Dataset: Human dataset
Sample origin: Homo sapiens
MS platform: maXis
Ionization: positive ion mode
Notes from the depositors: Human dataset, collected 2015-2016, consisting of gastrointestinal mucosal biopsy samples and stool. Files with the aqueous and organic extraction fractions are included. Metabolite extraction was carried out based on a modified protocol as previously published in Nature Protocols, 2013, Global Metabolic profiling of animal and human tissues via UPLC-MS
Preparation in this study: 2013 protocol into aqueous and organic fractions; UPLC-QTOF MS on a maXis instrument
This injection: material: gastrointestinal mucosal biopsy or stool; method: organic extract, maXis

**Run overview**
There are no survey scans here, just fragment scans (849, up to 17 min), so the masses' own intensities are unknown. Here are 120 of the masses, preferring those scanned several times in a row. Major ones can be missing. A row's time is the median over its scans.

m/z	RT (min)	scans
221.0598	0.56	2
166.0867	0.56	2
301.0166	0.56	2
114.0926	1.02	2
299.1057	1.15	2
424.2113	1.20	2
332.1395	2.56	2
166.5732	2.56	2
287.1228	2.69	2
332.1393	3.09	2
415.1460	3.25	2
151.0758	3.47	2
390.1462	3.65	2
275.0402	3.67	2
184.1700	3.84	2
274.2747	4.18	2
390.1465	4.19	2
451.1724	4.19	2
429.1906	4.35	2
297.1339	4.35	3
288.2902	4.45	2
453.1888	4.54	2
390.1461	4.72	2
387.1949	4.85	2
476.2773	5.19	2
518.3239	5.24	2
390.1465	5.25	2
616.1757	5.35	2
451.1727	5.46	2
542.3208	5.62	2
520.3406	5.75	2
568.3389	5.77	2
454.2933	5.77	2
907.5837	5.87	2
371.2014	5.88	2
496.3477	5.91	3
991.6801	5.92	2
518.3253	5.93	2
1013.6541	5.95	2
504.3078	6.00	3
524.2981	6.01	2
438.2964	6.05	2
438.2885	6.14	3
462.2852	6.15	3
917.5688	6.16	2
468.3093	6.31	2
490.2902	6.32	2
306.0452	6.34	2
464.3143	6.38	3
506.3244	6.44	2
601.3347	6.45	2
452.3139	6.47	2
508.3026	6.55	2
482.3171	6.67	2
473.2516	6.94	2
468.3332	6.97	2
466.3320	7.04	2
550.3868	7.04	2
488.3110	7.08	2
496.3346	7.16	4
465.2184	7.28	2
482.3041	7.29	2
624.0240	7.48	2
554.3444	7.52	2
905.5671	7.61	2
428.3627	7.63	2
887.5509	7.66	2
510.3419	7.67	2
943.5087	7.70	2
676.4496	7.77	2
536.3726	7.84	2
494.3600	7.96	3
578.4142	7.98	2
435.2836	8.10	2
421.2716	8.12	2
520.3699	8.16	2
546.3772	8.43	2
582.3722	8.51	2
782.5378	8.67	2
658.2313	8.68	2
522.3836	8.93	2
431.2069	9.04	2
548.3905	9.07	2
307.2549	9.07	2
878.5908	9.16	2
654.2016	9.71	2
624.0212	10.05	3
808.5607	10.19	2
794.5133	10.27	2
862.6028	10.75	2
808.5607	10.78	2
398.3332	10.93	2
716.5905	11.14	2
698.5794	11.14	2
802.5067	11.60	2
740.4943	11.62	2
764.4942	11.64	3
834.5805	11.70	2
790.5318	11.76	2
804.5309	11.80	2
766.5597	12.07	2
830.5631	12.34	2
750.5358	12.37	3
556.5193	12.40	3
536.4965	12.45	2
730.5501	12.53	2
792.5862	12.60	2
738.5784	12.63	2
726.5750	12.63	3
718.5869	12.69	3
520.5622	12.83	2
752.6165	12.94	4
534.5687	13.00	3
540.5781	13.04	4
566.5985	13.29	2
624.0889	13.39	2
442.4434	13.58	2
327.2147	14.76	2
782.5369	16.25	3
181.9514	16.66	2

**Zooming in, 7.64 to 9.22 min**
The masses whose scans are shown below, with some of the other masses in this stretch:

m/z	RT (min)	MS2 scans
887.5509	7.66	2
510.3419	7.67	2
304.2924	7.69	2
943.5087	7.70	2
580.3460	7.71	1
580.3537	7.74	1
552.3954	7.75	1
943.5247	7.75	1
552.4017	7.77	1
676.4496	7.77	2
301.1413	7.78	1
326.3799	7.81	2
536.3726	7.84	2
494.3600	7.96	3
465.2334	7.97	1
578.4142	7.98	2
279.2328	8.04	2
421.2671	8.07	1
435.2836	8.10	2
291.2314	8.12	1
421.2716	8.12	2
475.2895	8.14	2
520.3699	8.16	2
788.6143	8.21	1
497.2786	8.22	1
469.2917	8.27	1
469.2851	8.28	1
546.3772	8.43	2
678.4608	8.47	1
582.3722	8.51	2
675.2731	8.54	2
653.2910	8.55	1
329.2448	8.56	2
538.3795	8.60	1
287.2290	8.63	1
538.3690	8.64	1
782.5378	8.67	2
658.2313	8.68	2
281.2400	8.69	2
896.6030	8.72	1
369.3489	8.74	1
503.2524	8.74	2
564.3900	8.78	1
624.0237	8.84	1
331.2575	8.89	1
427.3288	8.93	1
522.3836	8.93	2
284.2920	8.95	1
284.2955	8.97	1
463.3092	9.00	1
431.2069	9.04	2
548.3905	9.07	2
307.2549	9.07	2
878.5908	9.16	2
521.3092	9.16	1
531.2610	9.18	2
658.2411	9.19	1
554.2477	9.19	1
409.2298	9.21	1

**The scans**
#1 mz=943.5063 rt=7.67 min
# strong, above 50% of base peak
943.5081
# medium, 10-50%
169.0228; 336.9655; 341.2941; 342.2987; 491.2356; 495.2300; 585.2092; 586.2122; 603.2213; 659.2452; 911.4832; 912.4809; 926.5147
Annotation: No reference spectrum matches. No formula scored well. Losses from the precursor: CH4O to 911.4832. Fragments with one fitting formula: 169.0228 C6H5N2O4+.

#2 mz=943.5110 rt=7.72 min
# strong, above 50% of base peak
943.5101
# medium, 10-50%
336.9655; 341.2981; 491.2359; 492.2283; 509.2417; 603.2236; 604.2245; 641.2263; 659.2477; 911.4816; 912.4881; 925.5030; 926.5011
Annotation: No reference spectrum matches. No formula scored well. Losses from the precursor: H2O to 925.5030, CH4O to 911.4816.

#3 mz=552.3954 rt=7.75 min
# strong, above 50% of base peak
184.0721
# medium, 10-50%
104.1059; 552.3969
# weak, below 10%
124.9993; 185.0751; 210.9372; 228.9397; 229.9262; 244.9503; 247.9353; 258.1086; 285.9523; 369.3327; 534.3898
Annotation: Tentatively the lipid LPC 20:0 (C28H58NO7P, [M+H]+). Estimated probability 0.59.
Peak formulas, by exact mass:
- 104.1059: C5H14NO+
- 124.9993: C2H6O4P+
- 184.0721: C5H15NO4P+
- 258.1086: C8H21NO6P+
- 369.3327: C23H45O3+
- 534.3898: C28H57NO6P+ (loss of H2O)
- 552.3969: C28H59NO7P+ (precursor)

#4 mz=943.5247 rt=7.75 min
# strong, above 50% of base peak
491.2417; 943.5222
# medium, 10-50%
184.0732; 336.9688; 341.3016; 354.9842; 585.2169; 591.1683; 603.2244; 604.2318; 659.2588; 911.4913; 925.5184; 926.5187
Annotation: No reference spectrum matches. No formula scored well. Losses from the precursor: H2O to 925.5184, CH4O to 911.4913.

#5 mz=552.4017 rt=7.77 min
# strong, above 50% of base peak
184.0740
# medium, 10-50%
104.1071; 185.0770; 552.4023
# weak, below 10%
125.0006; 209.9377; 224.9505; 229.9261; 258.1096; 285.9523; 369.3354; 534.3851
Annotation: [M+H]+ of LPC 20:0, C28H58NO7P (rule-based lipid annotation).
Peak formulas, by exact mass:
- 104.1071: C5H14NO+
- 125.0006: C2H6O4P+
- 258.1096: C8H21NO6P+
- 369.3354: C23H45O3+
- 552.4023: C28H59NO7P+ (precursor)

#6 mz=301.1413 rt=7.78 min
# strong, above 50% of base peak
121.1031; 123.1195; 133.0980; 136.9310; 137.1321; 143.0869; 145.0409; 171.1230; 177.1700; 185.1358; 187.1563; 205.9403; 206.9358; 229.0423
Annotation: Ion formula probably C16H22NaO4+. Some main peaks are unassigned, so the spectrum may be mixed.

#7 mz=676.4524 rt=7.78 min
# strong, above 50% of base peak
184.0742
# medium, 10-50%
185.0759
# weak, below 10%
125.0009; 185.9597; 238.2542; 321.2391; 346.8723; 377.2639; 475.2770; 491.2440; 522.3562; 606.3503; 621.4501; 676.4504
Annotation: Ion formula probably C35H67NO9P+. Estimated probability 0.61.
Peak formulas, by exact mass:
- 125.0009: C2H6O4P+
- 676.4504: C35H67NO9P+ (precursor)

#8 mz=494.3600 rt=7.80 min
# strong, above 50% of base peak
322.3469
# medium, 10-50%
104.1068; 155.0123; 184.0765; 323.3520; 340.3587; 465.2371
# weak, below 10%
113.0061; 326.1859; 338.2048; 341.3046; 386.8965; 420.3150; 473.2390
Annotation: Ion formula probably C25H53NO6P+. Estimated probability 0.89.
Peak formulas, by exact mass:
- 104.1068: C5H14NO+
- 322.3469: C22H44N+
- 340.3587: C22H46NO+
- 341.3046: C21H41O3+

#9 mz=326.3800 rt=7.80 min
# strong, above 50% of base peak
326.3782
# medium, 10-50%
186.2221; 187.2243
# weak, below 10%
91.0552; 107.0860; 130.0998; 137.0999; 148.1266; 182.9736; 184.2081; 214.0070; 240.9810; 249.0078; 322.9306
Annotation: Tentatively Didecyl-dimethylammonium, CCCCCCCCCC[N+](C)(C)CCCCCCCCCC or a related isomer (C22H48N, [M]+). Estimated probability 0.58.
Peak formulas, by exact mass:
- 186.2221: C12H28N+
- 326.3782: C22H48N+ (precursor)

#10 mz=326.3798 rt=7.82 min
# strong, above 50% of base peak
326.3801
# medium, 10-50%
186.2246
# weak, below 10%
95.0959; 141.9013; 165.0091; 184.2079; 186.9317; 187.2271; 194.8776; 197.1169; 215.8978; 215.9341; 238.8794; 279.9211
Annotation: Ion formula probably C22H48N+.

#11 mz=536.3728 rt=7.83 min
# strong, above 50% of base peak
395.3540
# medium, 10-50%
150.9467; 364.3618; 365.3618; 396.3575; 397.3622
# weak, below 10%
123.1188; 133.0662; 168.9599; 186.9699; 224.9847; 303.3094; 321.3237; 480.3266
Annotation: Ion formula probably C27H55NO7P+. Estimated probability 0.80. Class: Glycerophospholipids.
Peak formulas, by exact mass:
- 133.0662: C9H9O+
- 395.3540: C25H47O3+

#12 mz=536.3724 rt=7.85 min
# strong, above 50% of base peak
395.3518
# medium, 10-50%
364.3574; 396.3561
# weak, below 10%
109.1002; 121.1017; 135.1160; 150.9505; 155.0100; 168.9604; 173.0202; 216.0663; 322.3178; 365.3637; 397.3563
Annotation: LPE 22:1, C27H54NO7P, [M+H]+; lysophosphatidylethanolamine by its class-specific fragments.
Peak formulas, by exact mass:
- 109.1002: C8H13+
- 121.1017: C9H13+
- 135.1160: C10H15+
- 155.0100: C3H8O5P+
- 173.0202: C3H10O6P+
- 364.3574: C24H46NO+
- 395.3518: C25H47O3+

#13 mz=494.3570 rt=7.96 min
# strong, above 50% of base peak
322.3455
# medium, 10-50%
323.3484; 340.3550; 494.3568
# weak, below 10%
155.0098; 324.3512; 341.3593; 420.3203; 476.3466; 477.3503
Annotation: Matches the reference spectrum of LPE O-20:1: C25H52NO6P, ion [M+H]+. The chain is known only by its carbons and double bonds. Compound class: ether lysophosphatidylethanolamine.
Peak formulas, by exact mass:
- 155.0098: C3H8O5P+
- 322.3455: C22H44N+
- 340.3550: C22H46NO+
- 420.3203: C22H47NO4P+ (loss of C3H6O2)
- 476.3466: C25H51NO5P+ (loss of H2O)
- 494.3568: C25H53NO6P+ (precursor)

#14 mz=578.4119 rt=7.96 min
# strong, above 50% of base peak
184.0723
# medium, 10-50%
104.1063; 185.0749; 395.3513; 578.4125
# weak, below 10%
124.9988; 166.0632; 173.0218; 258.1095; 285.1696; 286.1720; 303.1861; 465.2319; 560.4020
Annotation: Tentatively the lipid LPC 22:1 (C30H60NO7P, [M+H]+). This scan alone may not settle the call. Estimated probability 0.67.
Peak formulas, by exact mass:
- 104.1063: C5H14NO+
- 124.9988: C2H6O4P+
- 166.0632: C5H13NO3P+
- 184.0723: C5H15NO4P+
- 258.1095: C8H21NO6P+
- 395.3513: C25H47O3+
- 560.4020: C30H59NO6P+ (loss of H2O)
- 578.4125: C30H61NO7P+ (precursor)

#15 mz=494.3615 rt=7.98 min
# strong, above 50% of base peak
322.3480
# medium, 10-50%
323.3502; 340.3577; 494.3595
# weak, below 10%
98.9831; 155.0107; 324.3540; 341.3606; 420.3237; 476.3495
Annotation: Lipid LPE O-20:1 (C25H52NO6P, [M+H]+), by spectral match. The chain is known only by its carbons and double bonds.
Peak formulas, by exact mass:
- 155.0107: C3H8O5P+
- 322.3480: C22H44N+
- 340.3577: C22H46NO+
- 420.3237: C22H47NO4P+ (loss of C3H6O2)
- 476.3495: C25H51NO5P+ (loss of H2O)
- 494.3595: C25H53NO6P+ (precursor)

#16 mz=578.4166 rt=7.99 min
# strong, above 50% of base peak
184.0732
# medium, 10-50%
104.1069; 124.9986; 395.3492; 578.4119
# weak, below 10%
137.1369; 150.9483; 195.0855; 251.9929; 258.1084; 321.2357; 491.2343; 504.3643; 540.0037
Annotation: Lipid: LPC 22:1 (C30H60NO7P, [M+H]+).
Peak formulas, by exact mass:
- 104.1069: C5H14NO+
- 124.9986: C2H6O4P+
- 184.0732: C5H15NO4P+
- 258.1084: C8H21NO6P+
- 395.3492: C25H47O3+
- 578.4119: C30H61NO7P+ (precursor)

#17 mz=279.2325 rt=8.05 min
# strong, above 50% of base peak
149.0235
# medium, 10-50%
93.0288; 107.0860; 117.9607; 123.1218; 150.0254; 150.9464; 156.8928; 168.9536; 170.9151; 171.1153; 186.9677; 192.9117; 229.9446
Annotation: Ion formula probably C18H31O2+. Some main peaks are unassigned, so the spectrum may be mixed.

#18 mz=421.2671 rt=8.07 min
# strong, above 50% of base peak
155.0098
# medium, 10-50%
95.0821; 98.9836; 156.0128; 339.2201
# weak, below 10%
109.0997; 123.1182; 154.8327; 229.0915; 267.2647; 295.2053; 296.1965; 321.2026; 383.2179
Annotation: Ion formula probably C21H42O6P+. This scan alone may not settle the call. Estimated probability 0.57.
Peak formulas, by exact mass:
- 98.9836: H4O4P+
- 109.0997: C8H13+
- 123.1182: C9H15+
- 155.0098: C3H8O5P+
- 295.2053: C14H32O4P+

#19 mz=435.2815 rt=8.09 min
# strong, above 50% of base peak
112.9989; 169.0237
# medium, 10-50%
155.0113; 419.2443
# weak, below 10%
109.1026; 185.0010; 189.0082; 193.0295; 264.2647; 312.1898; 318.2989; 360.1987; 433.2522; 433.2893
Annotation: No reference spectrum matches. No formula scored well. Fragments with one fitting formula: 109.1026 C8H13+.

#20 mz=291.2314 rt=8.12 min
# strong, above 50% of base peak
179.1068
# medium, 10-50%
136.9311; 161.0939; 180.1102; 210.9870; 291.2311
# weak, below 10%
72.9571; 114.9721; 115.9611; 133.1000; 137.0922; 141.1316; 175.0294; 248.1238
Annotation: Ion formula probably C19H31O2+. Some main peaks are unassigned, so the spectrum may be mixed.

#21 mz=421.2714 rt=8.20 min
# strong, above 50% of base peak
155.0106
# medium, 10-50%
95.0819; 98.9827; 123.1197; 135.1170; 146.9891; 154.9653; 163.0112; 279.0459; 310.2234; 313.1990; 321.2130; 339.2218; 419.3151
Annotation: Ion formula probably C21H42O6P+. Some main peaks are unassigned, so the spectrum may be mixed.

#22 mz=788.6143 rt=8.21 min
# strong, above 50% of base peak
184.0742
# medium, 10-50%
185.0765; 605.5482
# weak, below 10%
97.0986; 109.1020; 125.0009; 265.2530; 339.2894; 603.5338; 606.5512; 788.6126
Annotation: Fragments are those of a phosphatidylcholine. Mass fits PC 36:1, C44H86NO8P, as [M+H]+.

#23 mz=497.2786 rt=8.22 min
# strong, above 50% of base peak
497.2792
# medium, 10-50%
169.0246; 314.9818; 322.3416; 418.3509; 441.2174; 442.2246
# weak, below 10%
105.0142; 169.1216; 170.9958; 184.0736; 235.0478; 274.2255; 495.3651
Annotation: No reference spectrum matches. No formula scored well. Losses from the precursor: C4H8 to 441.2174.

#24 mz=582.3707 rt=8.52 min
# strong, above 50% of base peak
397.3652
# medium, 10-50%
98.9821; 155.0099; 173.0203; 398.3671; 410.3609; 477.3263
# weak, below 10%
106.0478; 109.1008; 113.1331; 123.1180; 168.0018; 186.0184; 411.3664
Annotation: Likely the lipid LPS 22:0 (C28H56NO9P, [M+H]+). This scan alone may not settle the call. Estimated probability 0.71.
Peak formulas, by exact mass:
- 123.1180: C9H15+
- 155.0099: C3H8O5P+
- 173.0203: C3H10O6P+
- 397.3652: C25H49O3+
- 410.3609: C25H48NO3+
- 477.3263: C28H45O6+

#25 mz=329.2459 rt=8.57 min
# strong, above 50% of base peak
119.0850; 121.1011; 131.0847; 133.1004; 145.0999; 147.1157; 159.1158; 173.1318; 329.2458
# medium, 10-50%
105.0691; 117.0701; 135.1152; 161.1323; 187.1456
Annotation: Level 3: C22H32O2 | [M+H]+ | FA 22:6 or isomer.
Peak formulas, by exact mass:
- 105.0691: C8H9+
- 117.0701: C9H9+
- 119.0850: C9H11+
- 121.1011: C9H13+
- 131.0847: C10H11+
- 133.1004: C10H13+
- 135.1152: C10H15+
- 145.0999: C11H13+
- 147.1157: C11H15+
- 159.1158: C12H15+
- 161.1323: C12H17+
- 173.1318: C13H17+
- 329.2458: C22H33O2+ (precursor)

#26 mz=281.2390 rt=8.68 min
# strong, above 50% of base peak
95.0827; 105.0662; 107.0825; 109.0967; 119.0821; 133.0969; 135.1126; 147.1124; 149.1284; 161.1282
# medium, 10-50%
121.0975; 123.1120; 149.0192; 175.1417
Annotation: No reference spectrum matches. No formula scored well.

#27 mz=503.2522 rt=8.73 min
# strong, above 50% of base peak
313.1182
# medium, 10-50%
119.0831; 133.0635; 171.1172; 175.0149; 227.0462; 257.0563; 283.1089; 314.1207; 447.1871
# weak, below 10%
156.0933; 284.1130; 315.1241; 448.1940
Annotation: Ion formula probably C28H40O6P+. Estimated probability 0.52.
Peak formulas, by exact mass:
- 133.0635: C9H9O+
- 171.1172: C13H15+
- 175.0149: C6H8O4P+
- 227.0462: C10H12O4P+
- 257.0563: C11H14O5P+
- 283.1089: C14H20O4P+
- 313.1182: C15H22O5P+

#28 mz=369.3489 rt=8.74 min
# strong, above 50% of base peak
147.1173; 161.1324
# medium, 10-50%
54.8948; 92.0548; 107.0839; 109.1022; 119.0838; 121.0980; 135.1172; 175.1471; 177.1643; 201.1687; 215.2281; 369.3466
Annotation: Ion formula probably C27H45+. This spectrum alone may not be enough to confirm it. Some main peaks are unassigned, so the spectrum may be mixed.

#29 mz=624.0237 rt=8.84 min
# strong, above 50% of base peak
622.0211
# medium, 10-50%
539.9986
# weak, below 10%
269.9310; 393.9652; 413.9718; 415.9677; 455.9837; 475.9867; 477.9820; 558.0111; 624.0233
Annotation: Likely inorganic or metal-containing ion. This scan alone may not settle the call. Estimated probability 0.78.

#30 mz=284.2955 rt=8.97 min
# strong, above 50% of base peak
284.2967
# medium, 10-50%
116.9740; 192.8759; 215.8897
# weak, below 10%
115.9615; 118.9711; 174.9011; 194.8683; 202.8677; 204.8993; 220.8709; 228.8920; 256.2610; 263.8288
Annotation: Ion formula probably C18H38NO+.

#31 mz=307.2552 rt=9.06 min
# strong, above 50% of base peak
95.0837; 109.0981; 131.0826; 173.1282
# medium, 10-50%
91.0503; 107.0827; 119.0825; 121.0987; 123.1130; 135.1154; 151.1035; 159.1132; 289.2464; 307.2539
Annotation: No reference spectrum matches. No formula scored well. Losses from the precursor: H2O to 289.2464.

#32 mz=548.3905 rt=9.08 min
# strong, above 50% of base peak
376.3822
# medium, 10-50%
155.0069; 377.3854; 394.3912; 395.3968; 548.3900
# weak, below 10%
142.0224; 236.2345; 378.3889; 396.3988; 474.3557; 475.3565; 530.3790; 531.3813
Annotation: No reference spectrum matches. Candidate ion formulas, none certain: C27H54N3O8+, score 0.43.

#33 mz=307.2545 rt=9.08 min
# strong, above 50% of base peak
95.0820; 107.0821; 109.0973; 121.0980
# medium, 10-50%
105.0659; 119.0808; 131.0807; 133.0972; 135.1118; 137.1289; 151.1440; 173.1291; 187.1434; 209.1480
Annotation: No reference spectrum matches. No formula scored well.

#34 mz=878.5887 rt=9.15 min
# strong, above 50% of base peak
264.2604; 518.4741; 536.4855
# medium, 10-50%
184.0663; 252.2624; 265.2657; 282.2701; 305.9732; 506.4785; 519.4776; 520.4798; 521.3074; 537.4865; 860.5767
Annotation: Ion formula probably C47H86NNaO10P+. Another ion of the same compound would help confirm this. Estimated probability 0.55.
Peak formulas, by exact mass:
- 860.5767: C47H84NNaO9P+ (loss of H2O)

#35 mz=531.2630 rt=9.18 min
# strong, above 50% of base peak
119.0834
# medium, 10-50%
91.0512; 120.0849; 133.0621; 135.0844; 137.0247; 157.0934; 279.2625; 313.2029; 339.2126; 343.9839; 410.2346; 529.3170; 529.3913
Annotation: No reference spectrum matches. No formula scored well.

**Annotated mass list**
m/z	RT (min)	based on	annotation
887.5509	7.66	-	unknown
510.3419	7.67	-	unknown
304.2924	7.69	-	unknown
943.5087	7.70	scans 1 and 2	unknown
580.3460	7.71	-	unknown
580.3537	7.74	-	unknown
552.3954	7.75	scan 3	tentatively LPC 20:0, C28H58NO7P [M+H]+
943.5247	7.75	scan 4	unknown
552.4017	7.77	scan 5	LPC 20:0, C28H58NO7P [M+H]+
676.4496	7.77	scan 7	tentatively C35H67NO9P+
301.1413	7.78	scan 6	tentatively C16H22NaO4+ (the spectrum may be mixed)
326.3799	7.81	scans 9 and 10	tentatively Didecyl-dimethylammonium or an isomer, C22H48N [M]+, usually a lab contaminant
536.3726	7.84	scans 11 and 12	LPE 22:1, C27H54NO7P [M+H]+
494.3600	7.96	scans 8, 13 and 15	putatively LPE O-20:1, C25H52NO6P [M+H]+
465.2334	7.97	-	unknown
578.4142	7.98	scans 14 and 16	LPC 22:1, C30H60NO7P [M+H]+
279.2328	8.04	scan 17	tentatively C18H31O2+ (the spectrum may be mixed)
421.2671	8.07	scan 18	tentatively C21H42O6P+
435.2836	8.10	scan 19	unknown
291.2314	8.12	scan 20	tentatively C19H31O2+ (the spectrum may be mixed)
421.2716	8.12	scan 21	tentatively C21H42O6P+ (the spectrum may be mixed)
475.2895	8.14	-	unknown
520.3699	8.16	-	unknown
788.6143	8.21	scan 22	PC 36:1, C44H86NO8P [M+H]+
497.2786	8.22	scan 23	unknown
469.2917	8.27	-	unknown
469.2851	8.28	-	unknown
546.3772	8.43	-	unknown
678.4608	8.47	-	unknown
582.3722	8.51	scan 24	likely LPS 22:0, C28H56NO9P [M+H]+
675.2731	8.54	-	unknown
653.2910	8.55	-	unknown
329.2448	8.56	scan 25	tentatively FA 22:6 or an isomer, C22H32O2 [M+H]+
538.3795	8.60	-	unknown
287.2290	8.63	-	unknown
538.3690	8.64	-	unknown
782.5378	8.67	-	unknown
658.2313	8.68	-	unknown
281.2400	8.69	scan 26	unknown
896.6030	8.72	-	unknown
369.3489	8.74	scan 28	tentatively C27H45+ (the spectrum may be mixed)
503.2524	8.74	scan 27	tentatively C28H40O6P+
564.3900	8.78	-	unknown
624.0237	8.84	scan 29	probably an inorganic or metal-containing ion
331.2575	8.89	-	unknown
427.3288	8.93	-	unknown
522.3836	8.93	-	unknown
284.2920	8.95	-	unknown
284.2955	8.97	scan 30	tentatively C18H38NO+
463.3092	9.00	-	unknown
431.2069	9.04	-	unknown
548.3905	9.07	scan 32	unknown
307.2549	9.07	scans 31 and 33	unknown
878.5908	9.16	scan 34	tentatively C47H86NNaO10P+
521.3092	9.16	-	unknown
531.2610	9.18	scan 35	unknown
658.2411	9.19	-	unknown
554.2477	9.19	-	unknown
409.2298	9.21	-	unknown